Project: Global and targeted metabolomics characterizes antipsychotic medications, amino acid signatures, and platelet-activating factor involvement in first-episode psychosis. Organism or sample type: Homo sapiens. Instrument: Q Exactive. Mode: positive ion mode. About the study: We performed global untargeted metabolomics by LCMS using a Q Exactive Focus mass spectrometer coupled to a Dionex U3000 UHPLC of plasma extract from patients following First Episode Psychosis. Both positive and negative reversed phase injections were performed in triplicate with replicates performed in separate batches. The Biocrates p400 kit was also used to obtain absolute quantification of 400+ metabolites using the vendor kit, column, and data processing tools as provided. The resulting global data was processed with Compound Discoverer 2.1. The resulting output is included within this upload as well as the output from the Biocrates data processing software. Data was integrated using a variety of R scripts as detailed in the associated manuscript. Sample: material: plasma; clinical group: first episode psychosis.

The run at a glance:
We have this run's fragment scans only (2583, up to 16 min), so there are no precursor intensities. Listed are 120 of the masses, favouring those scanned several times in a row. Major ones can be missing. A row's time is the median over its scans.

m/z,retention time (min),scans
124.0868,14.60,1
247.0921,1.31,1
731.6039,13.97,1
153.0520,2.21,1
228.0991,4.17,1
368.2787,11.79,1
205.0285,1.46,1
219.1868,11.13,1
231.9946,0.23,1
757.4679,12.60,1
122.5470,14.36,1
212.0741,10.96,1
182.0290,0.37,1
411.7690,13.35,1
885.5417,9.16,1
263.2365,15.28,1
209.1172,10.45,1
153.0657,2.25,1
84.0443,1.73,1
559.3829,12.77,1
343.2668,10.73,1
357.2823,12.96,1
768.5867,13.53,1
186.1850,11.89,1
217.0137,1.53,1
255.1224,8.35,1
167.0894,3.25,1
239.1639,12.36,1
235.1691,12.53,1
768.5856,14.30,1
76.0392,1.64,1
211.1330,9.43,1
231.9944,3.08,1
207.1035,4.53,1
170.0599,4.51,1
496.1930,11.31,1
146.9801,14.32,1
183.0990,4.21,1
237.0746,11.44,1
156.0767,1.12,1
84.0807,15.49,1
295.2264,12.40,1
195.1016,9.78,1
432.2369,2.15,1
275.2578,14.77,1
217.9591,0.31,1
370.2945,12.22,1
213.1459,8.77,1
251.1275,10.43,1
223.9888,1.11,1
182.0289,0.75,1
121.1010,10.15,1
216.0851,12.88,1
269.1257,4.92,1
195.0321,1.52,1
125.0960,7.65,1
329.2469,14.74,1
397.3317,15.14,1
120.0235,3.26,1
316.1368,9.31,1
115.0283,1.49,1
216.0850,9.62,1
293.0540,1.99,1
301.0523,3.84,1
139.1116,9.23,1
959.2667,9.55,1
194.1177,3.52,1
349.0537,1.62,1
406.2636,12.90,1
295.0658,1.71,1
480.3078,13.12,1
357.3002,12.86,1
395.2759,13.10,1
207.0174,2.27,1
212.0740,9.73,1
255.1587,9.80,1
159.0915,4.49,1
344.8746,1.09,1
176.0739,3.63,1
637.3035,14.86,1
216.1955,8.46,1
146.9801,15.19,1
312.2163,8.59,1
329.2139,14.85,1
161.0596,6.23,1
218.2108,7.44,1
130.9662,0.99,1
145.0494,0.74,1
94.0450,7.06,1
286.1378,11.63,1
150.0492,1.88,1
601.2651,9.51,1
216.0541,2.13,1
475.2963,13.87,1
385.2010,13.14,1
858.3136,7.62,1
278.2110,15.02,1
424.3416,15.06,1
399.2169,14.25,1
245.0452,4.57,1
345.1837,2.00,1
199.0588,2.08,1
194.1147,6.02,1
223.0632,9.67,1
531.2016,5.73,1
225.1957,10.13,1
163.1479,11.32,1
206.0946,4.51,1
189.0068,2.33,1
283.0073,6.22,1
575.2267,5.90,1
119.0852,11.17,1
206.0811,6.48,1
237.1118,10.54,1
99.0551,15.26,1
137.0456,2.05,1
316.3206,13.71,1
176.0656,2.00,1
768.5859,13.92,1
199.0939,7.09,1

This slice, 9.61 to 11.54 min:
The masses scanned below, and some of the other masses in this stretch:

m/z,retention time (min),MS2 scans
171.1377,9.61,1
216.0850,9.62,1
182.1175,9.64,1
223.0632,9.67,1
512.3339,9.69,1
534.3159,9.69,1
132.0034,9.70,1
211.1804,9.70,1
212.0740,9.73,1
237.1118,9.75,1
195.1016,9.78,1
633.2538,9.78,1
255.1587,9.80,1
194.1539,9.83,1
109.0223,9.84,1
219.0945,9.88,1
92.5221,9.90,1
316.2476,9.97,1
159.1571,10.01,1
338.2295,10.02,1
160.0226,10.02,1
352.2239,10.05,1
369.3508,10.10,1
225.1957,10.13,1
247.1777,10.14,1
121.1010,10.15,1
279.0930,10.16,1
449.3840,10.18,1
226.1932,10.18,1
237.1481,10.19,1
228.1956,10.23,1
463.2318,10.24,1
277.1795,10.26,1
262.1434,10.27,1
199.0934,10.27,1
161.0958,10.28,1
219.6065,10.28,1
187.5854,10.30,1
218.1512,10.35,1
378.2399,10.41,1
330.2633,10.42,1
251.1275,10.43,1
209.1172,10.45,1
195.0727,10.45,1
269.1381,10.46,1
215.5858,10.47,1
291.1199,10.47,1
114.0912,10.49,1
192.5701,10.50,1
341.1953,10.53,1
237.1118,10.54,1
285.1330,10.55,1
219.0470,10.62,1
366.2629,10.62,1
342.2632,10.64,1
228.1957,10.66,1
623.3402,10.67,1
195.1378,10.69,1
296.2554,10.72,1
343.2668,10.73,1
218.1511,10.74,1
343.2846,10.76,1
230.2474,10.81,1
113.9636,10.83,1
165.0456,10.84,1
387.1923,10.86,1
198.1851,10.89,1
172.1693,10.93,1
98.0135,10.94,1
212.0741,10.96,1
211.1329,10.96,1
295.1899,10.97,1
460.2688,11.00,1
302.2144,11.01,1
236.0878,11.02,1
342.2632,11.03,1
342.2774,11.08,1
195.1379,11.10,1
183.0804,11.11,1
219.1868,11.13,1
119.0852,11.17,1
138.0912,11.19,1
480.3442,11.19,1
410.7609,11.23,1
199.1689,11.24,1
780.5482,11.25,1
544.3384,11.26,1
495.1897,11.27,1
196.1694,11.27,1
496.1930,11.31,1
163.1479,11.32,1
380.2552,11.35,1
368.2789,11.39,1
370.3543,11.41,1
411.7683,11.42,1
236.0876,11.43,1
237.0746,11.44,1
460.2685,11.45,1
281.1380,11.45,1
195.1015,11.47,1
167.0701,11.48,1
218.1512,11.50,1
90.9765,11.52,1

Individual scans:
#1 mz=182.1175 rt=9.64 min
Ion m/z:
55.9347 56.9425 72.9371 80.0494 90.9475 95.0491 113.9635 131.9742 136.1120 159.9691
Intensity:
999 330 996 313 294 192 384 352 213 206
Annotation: Ion formula probably C10H16NO2+. The call may need more than this one scan. Some main peaks are unassigned, so the spectrum may be mixed.

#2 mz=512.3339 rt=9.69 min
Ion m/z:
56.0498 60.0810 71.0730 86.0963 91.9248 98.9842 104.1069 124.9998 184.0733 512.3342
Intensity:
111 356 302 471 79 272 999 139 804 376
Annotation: A weak lead: LPC 16:0;O, C24H50NO8P, [M+H]+.
Annotated peaks: m/z 512.3342 C24H51NO8P+ precursor; m/z 184.0733 C5H15NO4P+; m/z 124.9998 C2H6O4P+; m/z 104.1069 C5H14NO+; m/z 98.9842 H4O4P+; m/z 86.0963 C5H12N+; m/z 60.0810 C3H10N+; m/z 56.0498 C3H6N+

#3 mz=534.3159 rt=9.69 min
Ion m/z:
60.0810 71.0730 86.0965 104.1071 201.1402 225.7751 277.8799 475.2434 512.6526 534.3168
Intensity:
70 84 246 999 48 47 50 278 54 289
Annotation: Comes out with scan 2, and together they fit one molecule, C24H50NO8P, as [M+H]+ there and [M+Na]+ here. A weak lead: LPC 16:0;O, C24H50NO8P, [M+Na]+.
Annotated peaks: m/z 534.3168 C24H50NNaO8P+ precursor; m/z 475.2434 C21H41NaO8P+ (C3H9N lost); m/z 104.1071 C5H14NO+; m/z 86.0965 C5H12N+; m/z 60.0810 C3H10N+

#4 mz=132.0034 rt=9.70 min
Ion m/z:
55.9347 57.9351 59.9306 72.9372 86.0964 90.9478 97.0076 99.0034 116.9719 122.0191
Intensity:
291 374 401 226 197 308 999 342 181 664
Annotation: Likely inorganic or metal-containing ion. A better scan would help confirm this.

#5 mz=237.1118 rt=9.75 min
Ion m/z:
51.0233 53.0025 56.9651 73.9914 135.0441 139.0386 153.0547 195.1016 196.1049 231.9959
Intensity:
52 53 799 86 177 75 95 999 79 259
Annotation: Ion C13H17O4+, likely [M+H]+ of C13H16O4; structure open.
Annotated peaks: m/z 195.1016 C11H15O3+ (C2H2O lost); m/z 153.0547 C8H9O3+ (C5H8O lost); m/z 139.0386 C7H7O3+ (C6H10O lost); m/z 135.0441 C8H7O2+; m/z 53.0025 C3HO+; m/z 51.0233 C4H3+

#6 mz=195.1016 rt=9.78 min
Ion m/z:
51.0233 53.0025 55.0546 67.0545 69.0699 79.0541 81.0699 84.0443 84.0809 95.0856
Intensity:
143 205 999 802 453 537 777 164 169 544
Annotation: Fragments with one fitting formula: 95.0856 C7H11+, 84.0809 C5H10N+, 81.0699 C6H9+, 79.0541 C6H7+, 69.0699 C5H9+, 67.0545 C5H7+, 55.0546 C4H7+, 51.0233 C4H3+. Possible markers: 84.0809 (lysine or pipecolate immonium).

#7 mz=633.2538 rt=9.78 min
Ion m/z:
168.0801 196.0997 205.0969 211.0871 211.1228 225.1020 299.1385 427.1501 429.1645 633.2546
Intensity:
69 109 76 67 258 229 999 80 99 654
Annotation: No confident match or formula.

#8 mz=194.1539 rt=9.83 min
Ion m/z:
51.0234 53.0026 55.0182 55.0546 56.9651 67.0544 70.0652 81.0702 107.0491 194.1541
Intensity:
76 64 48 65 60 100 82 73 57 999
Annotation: Ion formula probably C12H20NO+.
Annotated peaks: m/z 194.1541 C12H20NO+ precursor; m/z 107.0491 C7H7O+ (C5H13N lost); m/z 81.0702 C6H9+; m/z 70.0652 C4H8N+; m/z 67.0544 C5H7+; m/z 55.0546 C4H7+; m/z 55.0182 C3H3O+; m/z 53.0026 C3HO+; m/z 51.0234 C4H3+

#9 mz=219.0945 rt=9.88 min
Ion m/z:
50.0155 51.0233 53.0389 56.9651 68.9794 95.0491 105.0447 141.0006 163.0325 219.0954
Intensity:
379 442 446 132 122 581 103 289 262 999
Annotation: Precursor loses C4H8 to 163.0325. Fragments with one fitting formula: 105.0447 C6H5N2+, 53.0389 C4H5+, 51.0233 C4H3+.

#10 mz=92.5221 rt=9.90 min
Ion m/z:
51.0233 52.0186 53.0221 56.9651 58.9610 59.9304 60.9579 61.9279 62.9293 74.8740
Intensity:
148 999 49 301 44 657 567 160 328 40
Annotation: Not annotated.

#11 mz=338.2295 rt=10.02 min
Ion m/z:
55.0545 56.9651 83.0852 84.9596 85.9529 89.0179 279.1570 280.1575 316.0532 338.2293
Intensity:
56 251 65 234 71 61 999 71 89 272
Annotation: A weak lead: CAR 10:0, C17H33NO4, [M+Na]+.
Annotated peaks: m/z 338.2293 C17H33NNaO4+ precursor; m/z 279.1570 C14H24NaO4+ (C3H9N lost); m/z 83.0852 C6H11+; m/z 55.0545 C4H7+

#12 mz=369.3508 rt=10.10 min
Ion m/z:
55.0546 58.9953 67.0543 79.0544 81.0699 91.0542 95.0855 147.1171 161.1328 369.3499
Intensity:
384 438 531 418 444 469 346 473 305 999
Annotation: Composition C27H45+; not identified further. A better scan would help confirm this.
Ranked candidates: 9,10-seco-5,7,10(19)-cholestatriene, C=C1CCCCC1=CC=C1CCCC2(C)C1CCC2C(C)CCCC(C)C as [M+H]+ (0.06); 5-beta-cholestan-3-beta,6-beta-diol, CC(C)CCCC(C)C1CCC2C3CC(O)C4CC(O)CCC4(C)C3CCC12C as [M+H-2H2O]+ (0.05); Cholesterol, CC(C)CCCC(C)C1CCC2C3CC=C4CC(O)CCC4(C)C3CCC12C as [M+H-H2O]+ (0.04); something else (0.85)
Annotated peaks: m/z 369.3499 C27H45+ precursor; m/z 161.1328 C12H17+; m/z 147.1171 C11H15+; m/z 95.0855 C7H11+; m/z 91.0542 C7H7+; m/z 81.0699 C6H9+; m/z 79.0544 C6H7+; m/z 67.0543 C5H7+; m/z 55.0546 C4H7+

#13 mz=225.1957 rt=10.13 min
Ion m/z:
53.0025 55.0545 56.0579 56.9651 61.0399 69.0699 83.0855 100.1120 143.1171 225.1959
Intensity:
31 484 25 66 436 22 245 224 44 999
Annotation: [M+H]+ of Dicyclohexylurea (C13H24N2O); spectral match. C1CCCC(NC(=O)NC2CCCCC2)C1. (Organic acids and derivatives > Organic carbonic acids and derivatives).
Annotated peaks: m/z 225.1959 C13H25N2O+ precursor; m/z 143.1171 C7H15N2O+ (*NC(=O)NC1CCCCC1); m/z 100.1120 C6H14N+ (*NC1CCCCC1); m/z 83.0855 C6H11+ (*C1CCCCC1); m/z 55.0545 C4H7+

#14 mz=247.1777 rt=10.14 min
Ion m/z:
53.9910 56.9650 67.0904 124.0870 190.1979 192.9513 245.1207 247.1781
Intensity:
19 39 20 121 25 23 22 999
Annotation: Elutes with scan 13, and the two masses fit one molecule, C13H24N2O, as [M+H]+ there and [M+Na]+ here. That would make the ion C13H24N2NaO+.

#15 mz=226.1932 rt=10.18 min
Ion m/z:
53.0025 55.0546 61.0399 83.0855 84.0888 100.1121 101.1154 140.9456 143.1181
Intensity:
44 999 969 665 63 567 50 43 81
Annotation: Fragments with one fitting formula: 143.1181 C7H15N2O+, 100.1121 C6H14N+, 83.0855 C6H11+, 55.0546 C4H7+.

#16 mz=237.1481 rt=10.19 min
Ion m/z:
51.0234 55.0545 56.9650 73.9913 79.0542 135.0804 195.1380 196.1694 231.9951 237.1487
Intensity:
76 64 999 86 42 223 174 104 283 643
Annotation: Ion formula probably C14H21O3+. The call may need more than this one scan. Some main peaks are unassigned, so the spectrum may be mixed.

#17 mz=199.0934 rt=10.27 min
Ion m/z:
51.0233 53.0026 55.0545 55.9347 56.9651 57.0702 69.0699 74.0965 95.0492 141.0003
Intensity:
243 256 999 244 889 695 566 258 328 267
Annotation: Fragments with one fitting formula: 69.0699 C5H9+, 57.0702 C4H9+, 55.0545 C4H7+.

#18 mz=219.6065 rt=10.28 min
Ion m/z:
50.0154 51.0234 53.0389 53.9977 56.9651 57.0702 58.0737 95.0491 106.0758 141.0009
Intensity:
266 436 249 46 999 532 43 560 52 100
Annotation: Not annotated.

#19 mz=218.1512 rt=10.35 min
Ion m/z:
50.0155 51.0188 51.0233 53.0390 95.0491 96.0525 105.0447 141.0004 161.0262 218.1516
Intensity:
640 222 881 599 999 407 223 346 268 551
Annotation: Ion C12H21NNaO+, likely [M+Na]+ of C12H21NO; structure open. Another ion of the same compound would help confirm this.
Annotated peaks: m/z 218.1516 C12H21NNaO+ precursor; m/z 95.0491 C6H7O+; m/z 53.0390 C4H5+; m/z 51.0233 C4H3+; m/z 50.0155 C4H2+•

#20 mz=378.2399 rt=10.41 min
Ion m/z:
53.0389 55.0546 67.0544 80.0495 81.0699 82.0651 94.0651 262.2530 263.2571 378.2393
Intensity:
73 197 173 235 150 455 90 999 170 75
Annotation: Composition C18H37NO5P+; not identified further. Likely class: Organic phosphoric acids and derivatives.
Annotated peaks: m/z 378.2393 C18H37NO5P+ precursor; m/z 94.0651 C6H8N+; m/z 82.0651 C5H8N+; m/z 81.0699 C6H9+; m/z 80.0495 C5H6N+; m/z 67.0544 C5H7+; m/z 55.0546 C4H7+; m/z 53.0389 C4H5+

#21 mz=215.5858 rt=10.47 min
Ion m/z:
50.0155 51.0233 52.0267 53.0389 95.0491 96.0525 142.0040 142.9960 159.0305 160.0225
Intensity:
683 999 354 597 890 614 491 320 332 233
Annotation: No confident match or formula.

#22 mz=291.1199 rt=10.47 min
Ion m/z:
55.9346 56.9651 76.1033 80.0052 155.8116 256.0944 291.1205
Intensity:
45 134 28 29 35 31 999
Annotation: Composition C14H20NaO5+; not identified further. Another ion of the same compound would help confirm this.

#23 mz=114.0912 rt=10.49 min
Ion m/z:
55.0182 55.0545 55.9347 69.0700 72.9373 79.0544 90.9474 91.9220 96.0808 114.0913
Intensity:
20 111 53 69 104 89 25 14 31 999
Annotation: [M+H]+ of C6H11NO; best candidate, uncertain: Caprolactam, OC1=NCCCCC1.
Ranked candidates: Caprolactam, OC1=NCCCCC1 as [M+H]+ (0.58); Aminocaproic acid, NCCCCCC(=O)O as [M+H-H2O]+ (0.04); something else (0.38)
Annotated peaks: m/z 114.0913 C6H12NO+ precursor; m/z 96.0808 C6H10N+ (H2O lost); m/z 79.0544 C6H7+ (H2O + NH3 lost); m/z 69.0700 C5H9+ (CH3NO lost); m/z 55.0545 C4H7+ (C2H5NO lost); m/z 55.0182 C3H3O+ (C3H9N lost)

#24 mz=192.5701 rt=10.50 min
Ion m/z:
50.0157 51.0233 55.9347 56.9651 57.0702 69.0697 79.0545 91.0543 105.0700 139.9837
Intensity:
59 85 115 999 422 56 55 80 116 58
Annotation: Not annotated.

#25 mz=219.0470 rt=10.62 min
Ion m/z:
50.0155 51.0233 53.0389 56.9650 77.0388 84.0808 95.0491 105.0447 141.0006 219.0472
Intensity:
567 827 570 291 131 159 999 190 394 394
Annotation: Precursor loses C6H6 to 141.0006. Fragments with one fitting formula: 95.0491 C6H7O+, 77.0388 C6H5+, 53.0389 C4H5+, 51.0233 C4H3+.

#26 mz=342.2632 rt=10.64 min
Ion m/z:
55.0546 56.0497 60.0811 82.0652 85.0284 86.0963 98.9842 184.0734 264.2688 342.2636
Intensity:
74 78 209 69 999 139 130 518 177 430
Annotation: Fragments with one fitting formula: 86.0963 C5H12N+, 85.0284 C4H5O2+, 82.0652 C5H8N+, 60.0811 C3H10N+, 56.0497 C3H6N+, 55.0546 C4H7+. Possible markers: 85.0284 (the acylcarnitine marker).

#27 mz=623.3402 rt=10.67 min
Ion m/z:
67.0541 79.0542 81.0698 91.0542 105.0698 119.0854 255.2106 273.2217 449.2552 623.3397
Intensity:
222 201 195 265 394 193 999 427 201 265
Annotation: Ion formula probably C33H51O11+.
Ranked candidates for C33H50O11 [M+H]+: CC1C2C(CC3C4CCC5CC(OC6OC(C(=O)O)C(O)C(O)C6O)CCC5(C)C4CCC32C)OC12CCC(C(=O)O)CO2 (in silico) (0.11); something else (0.89)
Annotated peaks: m/z 623.3397 C33H51O11+ precursor; m/z 273.2217 C19H29O+; m/z 255.2106 C19H27+; m/z 119.0854 C9H11+; m/z 105.0698 C8H9+; m/z 91.0542 C7H7+; m/z 81.0698 C6H9+; m/z 79.0542 C6H7+; m/z 67.0541 C5H7+

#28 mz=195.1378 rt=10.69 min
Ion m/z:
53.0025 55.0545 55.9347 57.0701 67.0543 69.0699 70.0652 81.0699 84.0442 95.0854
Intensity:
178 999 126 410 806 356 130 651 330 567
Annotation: Fragments with one fitting formula: 95.0854 C7H11+, 81.0699 C6H9+, 69.0699 C5H9+, 67.0543 C5H7+, 57.0701 C4H9+, 55.0545 C4H7+.

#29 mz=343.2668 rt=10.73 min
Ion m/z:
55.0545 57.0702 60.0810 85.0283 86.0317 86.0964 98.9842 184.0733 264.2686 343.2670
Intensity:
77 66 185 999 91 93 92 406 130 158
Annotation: Fragments with one fitting formula: 86.0964 C5H12N+, 85.0283 C4H5O2+, 60.0810 C3H10N+, 57.0702 C4H9+, 55.0545 C4H7+. Possible markers: 85.0283 (the acylcarnitine marker).

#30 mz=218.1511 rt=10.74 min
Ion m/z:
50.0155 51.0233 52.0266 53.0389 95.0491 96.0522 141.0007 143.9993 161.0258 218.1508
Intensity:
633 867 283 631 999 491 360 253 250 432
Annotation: Fragments with one fitting formula: 95.0491 C6H7O+, 53.0389 C4H5+, 51.0233 C4H3+.

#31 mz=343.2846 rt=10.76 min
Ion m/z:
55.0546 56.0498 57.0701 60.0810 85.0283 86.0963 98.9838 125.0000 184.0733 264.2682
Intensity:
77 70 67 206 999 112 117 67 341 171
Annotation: Fragments with one fitting formula: 86.0963 C5H12N+, 85.0283 C4H5O2+, 60.0810 C3H10N+, 57.0701 C4H9+, 56.0498 C3H6N+, 55.0546 C4H7+. Possible markers: 85.0283 (the acylcarnitine marker).

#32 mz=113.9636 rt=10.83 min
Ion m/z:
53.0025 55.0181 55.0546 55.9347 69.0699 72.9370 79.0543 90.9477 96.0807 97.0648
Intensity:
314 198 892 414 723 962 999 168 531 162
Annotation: Likely iron adduct ion: FeC2H4NO+.

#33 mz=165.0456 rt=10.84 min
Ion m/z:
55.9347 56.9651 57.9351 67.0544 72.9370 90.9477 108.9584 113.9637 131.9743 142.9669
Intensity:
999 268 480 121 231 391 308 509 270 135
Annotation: Unknown.

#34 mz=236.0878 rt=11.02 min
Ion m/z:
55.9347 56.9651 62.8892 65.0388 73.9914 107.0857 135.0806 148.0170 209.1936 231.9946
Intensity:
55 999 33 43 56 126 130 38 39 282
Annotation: Fragments with one fitting formula: 135.0806 C9H11O+, 107.0857 C8H11+.

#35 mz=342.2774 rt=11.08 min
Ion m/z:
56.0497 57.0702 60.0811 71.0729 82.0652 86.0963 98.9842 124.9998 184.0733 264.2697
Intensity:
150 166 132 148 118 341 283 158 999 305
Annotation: Fragments with one fitting formula: 86.0963 C5H12N+, 82.0652 C5H8N+, 60.0811 C3H10N+, 57.0702 C4H9+, 56.0497 C3H6N+.

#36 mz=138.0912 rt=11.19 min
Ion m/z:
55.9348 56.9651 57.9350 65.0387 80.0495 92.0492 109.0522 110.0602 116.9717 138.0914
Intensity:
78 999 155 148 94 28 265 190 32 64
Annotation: Composition C8H12NO+; not identified further. Some main peaks are unassigned, so the spectrum may be mixed.

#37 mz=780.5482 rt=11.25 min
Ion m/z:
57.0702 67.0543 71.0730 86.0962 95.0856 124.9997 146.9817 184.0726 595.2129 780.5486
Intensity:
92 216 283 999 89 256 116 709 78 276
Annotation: A weak lead: PC 36:5, C44H78NO8P, [M+H]+.
Annotated peaks: m/z 780.5486 C44H79NO8P+ precursor; m/z 184.0726 C5H15NO4P+; m/z 124.9997 C2H6O4P+; m/z 95.0856 C7H11+; m/z 86.0962 C5H12N+; m/z 67.0543 C5H7+; m/z 57.0702 C4H9+

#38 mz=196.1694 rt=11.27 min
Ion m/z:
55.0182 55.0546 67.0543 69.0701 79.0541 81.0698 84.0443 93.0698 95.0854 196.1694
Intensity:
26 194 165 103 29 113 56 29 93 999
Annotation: Ion C12H22NO+, likely [M+H]+ of C12H21NO; structure open.
Ranked candidates for C12H21NO [M+H]+: 5-[(E)-oct-1-enyl]pyrrolidin-2-one, CCCCCCC=CC1CCC(=O)N1 (0.16); something else (0.84)
Annotated peaks: m/z 196.1694 C12H22NO+ precursor; m/z 95.0854 C7H11+; m/z 93.0698 C7H9+; m/z 84.0443 C4H6NO+; m/z 81.0698 C6H9+; m/z 79.0541 C6H7+; m/z 69.0701 C5H9+; m/z 67.0543 C5H7+; m/z 55.0546 C4H7+; m/z 55.0182 C3H3O+

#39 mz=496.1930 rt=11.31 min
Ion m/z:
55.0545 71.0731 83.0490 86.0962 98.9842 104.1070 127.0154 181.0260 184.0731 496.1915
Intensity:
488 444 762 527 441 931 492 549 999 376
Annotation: Ranked ion formulas (unconfirmed): C20H35NO11P+ 0.37; C25H31NNaO8+ 0.14. Fragments with one fitting formula: 104.1070 C5H14NO+, 86.0962 C5H12N+, 83.0490 C5H7O+, 55.0545 C4H7+. Possible markers: 104.1070 (choline).

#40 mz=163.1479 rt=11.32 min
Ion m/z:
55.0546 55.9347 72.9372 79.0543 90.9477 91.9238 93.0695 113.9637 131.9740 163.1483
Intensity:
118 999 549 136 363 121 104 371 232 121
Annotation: Ion formula probably C12H19+. The call may need more than this one scan. Some main peaks are unassigned, so the spectrum may be mixed.

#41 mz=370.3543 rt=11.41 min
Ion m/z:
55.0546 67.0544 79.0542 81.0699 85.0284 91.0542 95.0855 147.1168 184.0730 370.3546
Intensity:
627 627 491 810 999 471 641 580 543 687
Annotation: Fragments with one fitting formula: 147.1168 C11H15+, 95.0855 C7H11+, 91.0542 C7H7+, 85.0284 C4H5O2+, 81.0699 C6H9+, 79.0542 C6H7+, 67.0544 C5H7+, 55.0546 C4H7+. Possible markers: 91.0542 (benzyl or tropylium).

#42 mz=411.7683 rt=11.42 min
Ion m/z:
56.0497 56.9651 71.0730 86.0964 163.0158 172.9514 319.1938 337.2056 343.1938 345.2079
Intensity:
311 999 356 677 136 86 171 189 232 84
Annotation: Fragments with one fitting formula: 86.0964 C5H12N+, 56.0497 C3H6N+. Possible markers: 86.0964 (leucine or isoleucine immonium).

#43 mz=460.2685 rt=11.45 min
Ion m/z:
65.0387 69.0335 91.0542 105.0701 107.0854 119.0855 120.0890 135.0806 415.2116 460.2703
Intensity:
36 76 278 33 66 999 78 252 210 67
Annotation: Ion formula probably C26H38NO6+. A better scan would help confirm this.
Annotated peaks: m/z 460.2703 C26H38NO6+ precursor; m/z 415.2116 C24H31O6+ (C2H7N lost); m/z 135.0806 C9H11O+; m/z 119.0855 C9H11+; m/z 107.0854 C8H11+; m/z 91.0542 C7H7+; m/z 69.0335 C4H5O+

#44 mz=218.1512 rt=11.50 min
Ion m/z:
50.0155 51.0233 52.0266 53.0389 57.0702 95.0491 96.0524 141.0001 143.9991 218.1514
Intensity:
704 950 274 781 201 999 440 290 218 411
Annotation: Fragments with one fitting formula: 95.0491 C6H7O+, 57.0702 C4H9+, 53.0389 C4H5+, 51.0233 C4H3+.

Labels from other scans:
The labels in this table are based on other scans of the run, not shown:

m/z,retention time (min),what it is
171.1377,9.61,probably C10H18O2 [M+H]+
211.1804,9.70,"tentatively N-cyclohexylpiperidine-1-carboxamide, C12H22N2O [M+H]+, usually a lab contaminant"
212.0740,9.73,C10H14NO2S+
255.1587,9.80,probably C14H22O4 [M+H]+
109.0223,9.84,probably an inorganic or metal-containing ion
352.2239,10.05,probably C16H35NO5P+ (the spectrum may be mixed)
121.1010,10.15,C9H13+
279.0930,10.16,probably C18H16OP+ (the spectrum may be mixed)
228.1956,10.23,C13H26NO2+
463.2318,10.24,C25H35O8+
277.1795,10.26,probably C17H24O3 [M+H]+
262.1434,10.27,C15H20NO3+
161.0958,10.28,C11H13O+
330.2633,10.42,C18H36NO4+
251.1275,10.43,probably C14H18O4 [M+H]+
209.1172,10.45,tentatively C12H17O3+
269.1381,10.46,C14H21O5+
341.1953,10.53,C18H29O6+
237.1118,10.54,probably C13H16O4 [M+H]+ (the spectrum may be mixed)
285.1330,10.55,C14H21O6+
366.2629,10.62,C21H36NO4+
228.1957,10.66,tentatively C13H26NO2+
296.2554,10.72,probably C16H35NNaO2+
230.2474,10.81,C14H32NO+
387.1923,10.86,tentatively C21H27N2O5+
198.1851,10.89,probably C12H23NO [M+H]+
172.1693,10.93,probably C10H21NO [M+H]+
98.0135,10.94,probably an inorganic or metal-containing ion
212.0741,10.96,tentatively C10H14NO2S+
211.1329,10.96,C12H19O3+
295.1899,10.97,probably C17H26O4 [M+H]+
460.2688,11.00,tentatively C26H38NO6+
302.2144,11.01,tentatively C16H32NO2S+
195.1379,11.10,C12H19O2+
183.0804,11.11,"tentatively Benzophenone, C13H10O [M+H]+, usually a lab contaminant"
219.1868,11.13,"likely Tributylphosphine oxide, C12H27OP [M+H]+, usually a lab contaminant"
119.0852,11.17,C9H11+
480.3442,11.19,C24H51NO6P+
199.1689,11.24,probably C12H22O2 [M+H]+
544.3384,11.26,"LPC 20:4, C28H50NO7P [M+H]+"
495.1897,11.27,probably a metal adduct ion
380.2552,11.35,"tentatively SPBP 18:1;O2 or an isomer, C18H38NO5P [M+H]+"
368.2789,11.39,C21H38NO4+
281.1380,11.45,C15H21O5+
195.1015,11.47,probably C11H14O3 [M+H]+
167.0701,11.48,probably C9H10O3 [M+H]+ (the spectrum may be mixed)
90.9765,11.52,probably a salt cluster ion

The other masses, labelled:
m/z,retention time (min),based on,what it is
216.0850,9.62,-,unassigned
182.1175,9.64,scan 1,tentatively C10H16NO2+ (the spectrum may be mixed)
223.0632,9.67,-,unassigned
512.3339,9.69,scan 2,"tentatively LPC 16:0;O, C24H50NO8P [M+H]+"
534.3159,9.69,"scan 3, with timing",probably [M+Na]+ of the molecule that gives 512.3339 (tentatively LPC 16:0;O)
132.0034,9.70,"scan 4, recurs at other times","probably an inorganic or metal-containing ion (perhaps background, or a peak's tail)"
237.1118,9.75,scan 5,probably C13H16O4 [M+H]+
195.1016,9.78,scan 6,unassigned
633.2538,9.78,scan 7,unassigned
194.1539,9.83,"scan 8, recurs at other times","tentatively C12H20NO+ (perhaps background, or a peak's tail)"
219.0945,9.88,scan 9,unassigned
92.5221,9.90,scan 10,unassigned
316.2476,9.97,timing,probably [M+H]+ of the molecule that gives 338.2295 (tentatively CAR 10:0)
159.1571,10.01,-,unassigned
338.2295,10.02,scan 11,"tentatively CAR 10:0, C17H33NO4 [M+Na]+"
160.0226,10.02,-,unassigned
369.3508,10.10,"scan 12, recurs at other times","probably C27H45+ (perhaps background, or a peak's tail)"
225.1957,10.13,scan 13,"putatively Dicyclohexylurea, C13H24N2O [M+H]+, usually a lab contaminant"
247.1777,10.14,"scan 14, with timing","probably [M+Na]+ of the molecule that gives 225.1957 (putatively Dicyclohexylurea), usually a lab contaminant"
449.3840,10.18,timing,"probably [2M+H]+ of the molecule that gives 225.1957 (putatively Dicyclohexylurea), usually a lab contaminant"
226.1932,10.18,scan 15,unassigned
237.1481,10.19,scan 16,tentatively C14H21O3+ (the spectrum may be mixed)
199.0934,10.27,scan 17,unassigned
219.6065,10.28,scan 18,unassigned
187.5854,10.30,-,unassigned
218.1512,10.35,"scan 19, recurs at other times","probably C12H21NO [M+Na]+ (perhaps background, or a peak's tail)"
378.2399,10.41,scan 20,C18H37NO5P+
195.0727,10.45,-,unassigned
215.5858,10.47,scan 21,unassigned
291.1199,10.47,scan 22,probably C14H20NaO5+
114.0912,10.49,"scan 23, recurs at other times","tentatively Caprolactam, C6H11NO [M+H]+, usually a lab contaminant (perhaps background, or a peak's tail)"
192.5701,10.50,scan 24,unassigned
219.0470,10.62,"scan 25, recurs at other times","unassigned (perhaps background, or a peak's tail)"
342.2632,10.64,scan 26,unassigned
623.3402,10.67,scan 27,tentatively C33H51O11+
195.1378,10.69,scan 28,unassigned
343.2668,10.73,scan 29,unassigned
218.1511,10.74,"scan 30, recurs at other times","unassigned (perhaps background, or a peak's tail)"
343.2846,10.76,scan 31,unassigned
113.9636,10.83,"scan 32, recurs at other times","probably an iron adduct ion (perhaps background, or a peak's tail)"
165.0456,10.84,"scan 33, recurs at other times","unassigned (perhaps background, or a peak's tail)"
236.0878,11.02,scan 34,unassigned
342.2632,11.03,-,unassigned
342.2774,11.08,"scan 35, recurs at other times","unassigned (perhaps background, or a peak's tail)"
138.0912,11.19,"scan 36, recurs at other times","probably C8H12NO+ (the spectrum may be mixed) (perhaps background, or a peak's tail)"
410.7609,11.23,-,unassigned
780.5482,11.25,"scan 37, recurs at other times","tentatively PC 36:5, C44H78NO8P [M+H]+ (perhaps background, or a peak's tail)"
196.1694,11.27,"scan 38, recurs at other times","probably C12H21NO [M+H]+ (perhaps background, or a peak's tail)"
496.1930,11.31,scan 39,unassigned
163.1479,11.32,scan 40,tentatively C12H19+ (the spectrum may be mixed)
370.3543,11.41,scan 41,unassigned
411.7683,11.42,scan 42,unassigned
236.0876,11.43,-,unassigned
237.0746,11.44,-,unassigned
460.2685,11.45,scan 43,tentatively C26H38NO6+
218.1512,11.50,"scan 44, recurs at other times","unassigned (perhaps background, or a peak's tail)"

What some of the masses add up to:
- At 9.69 min, 2 masses probably come from one molecule, tentatively LPC 16:0;O (C24H50NO8P): 512.3339 [M+H]+ and 534.3159 [M+Na]+.
- At 10.02 min, 2 masses probably come from one molecule, tentatively CAR 10:0 (C17H33NO4): 338.2295 [M+Na]+ and 316.2476 [M+H]+.
- At 10.13 min, 3 masses probably come from one molecule, putatively Dicyclohexylurea (C13H24N2O), usually a lab contaminant: 225.1957 [M+H]+, 247.1777 [M+Na]+ and 449.3840 [2M+H]+.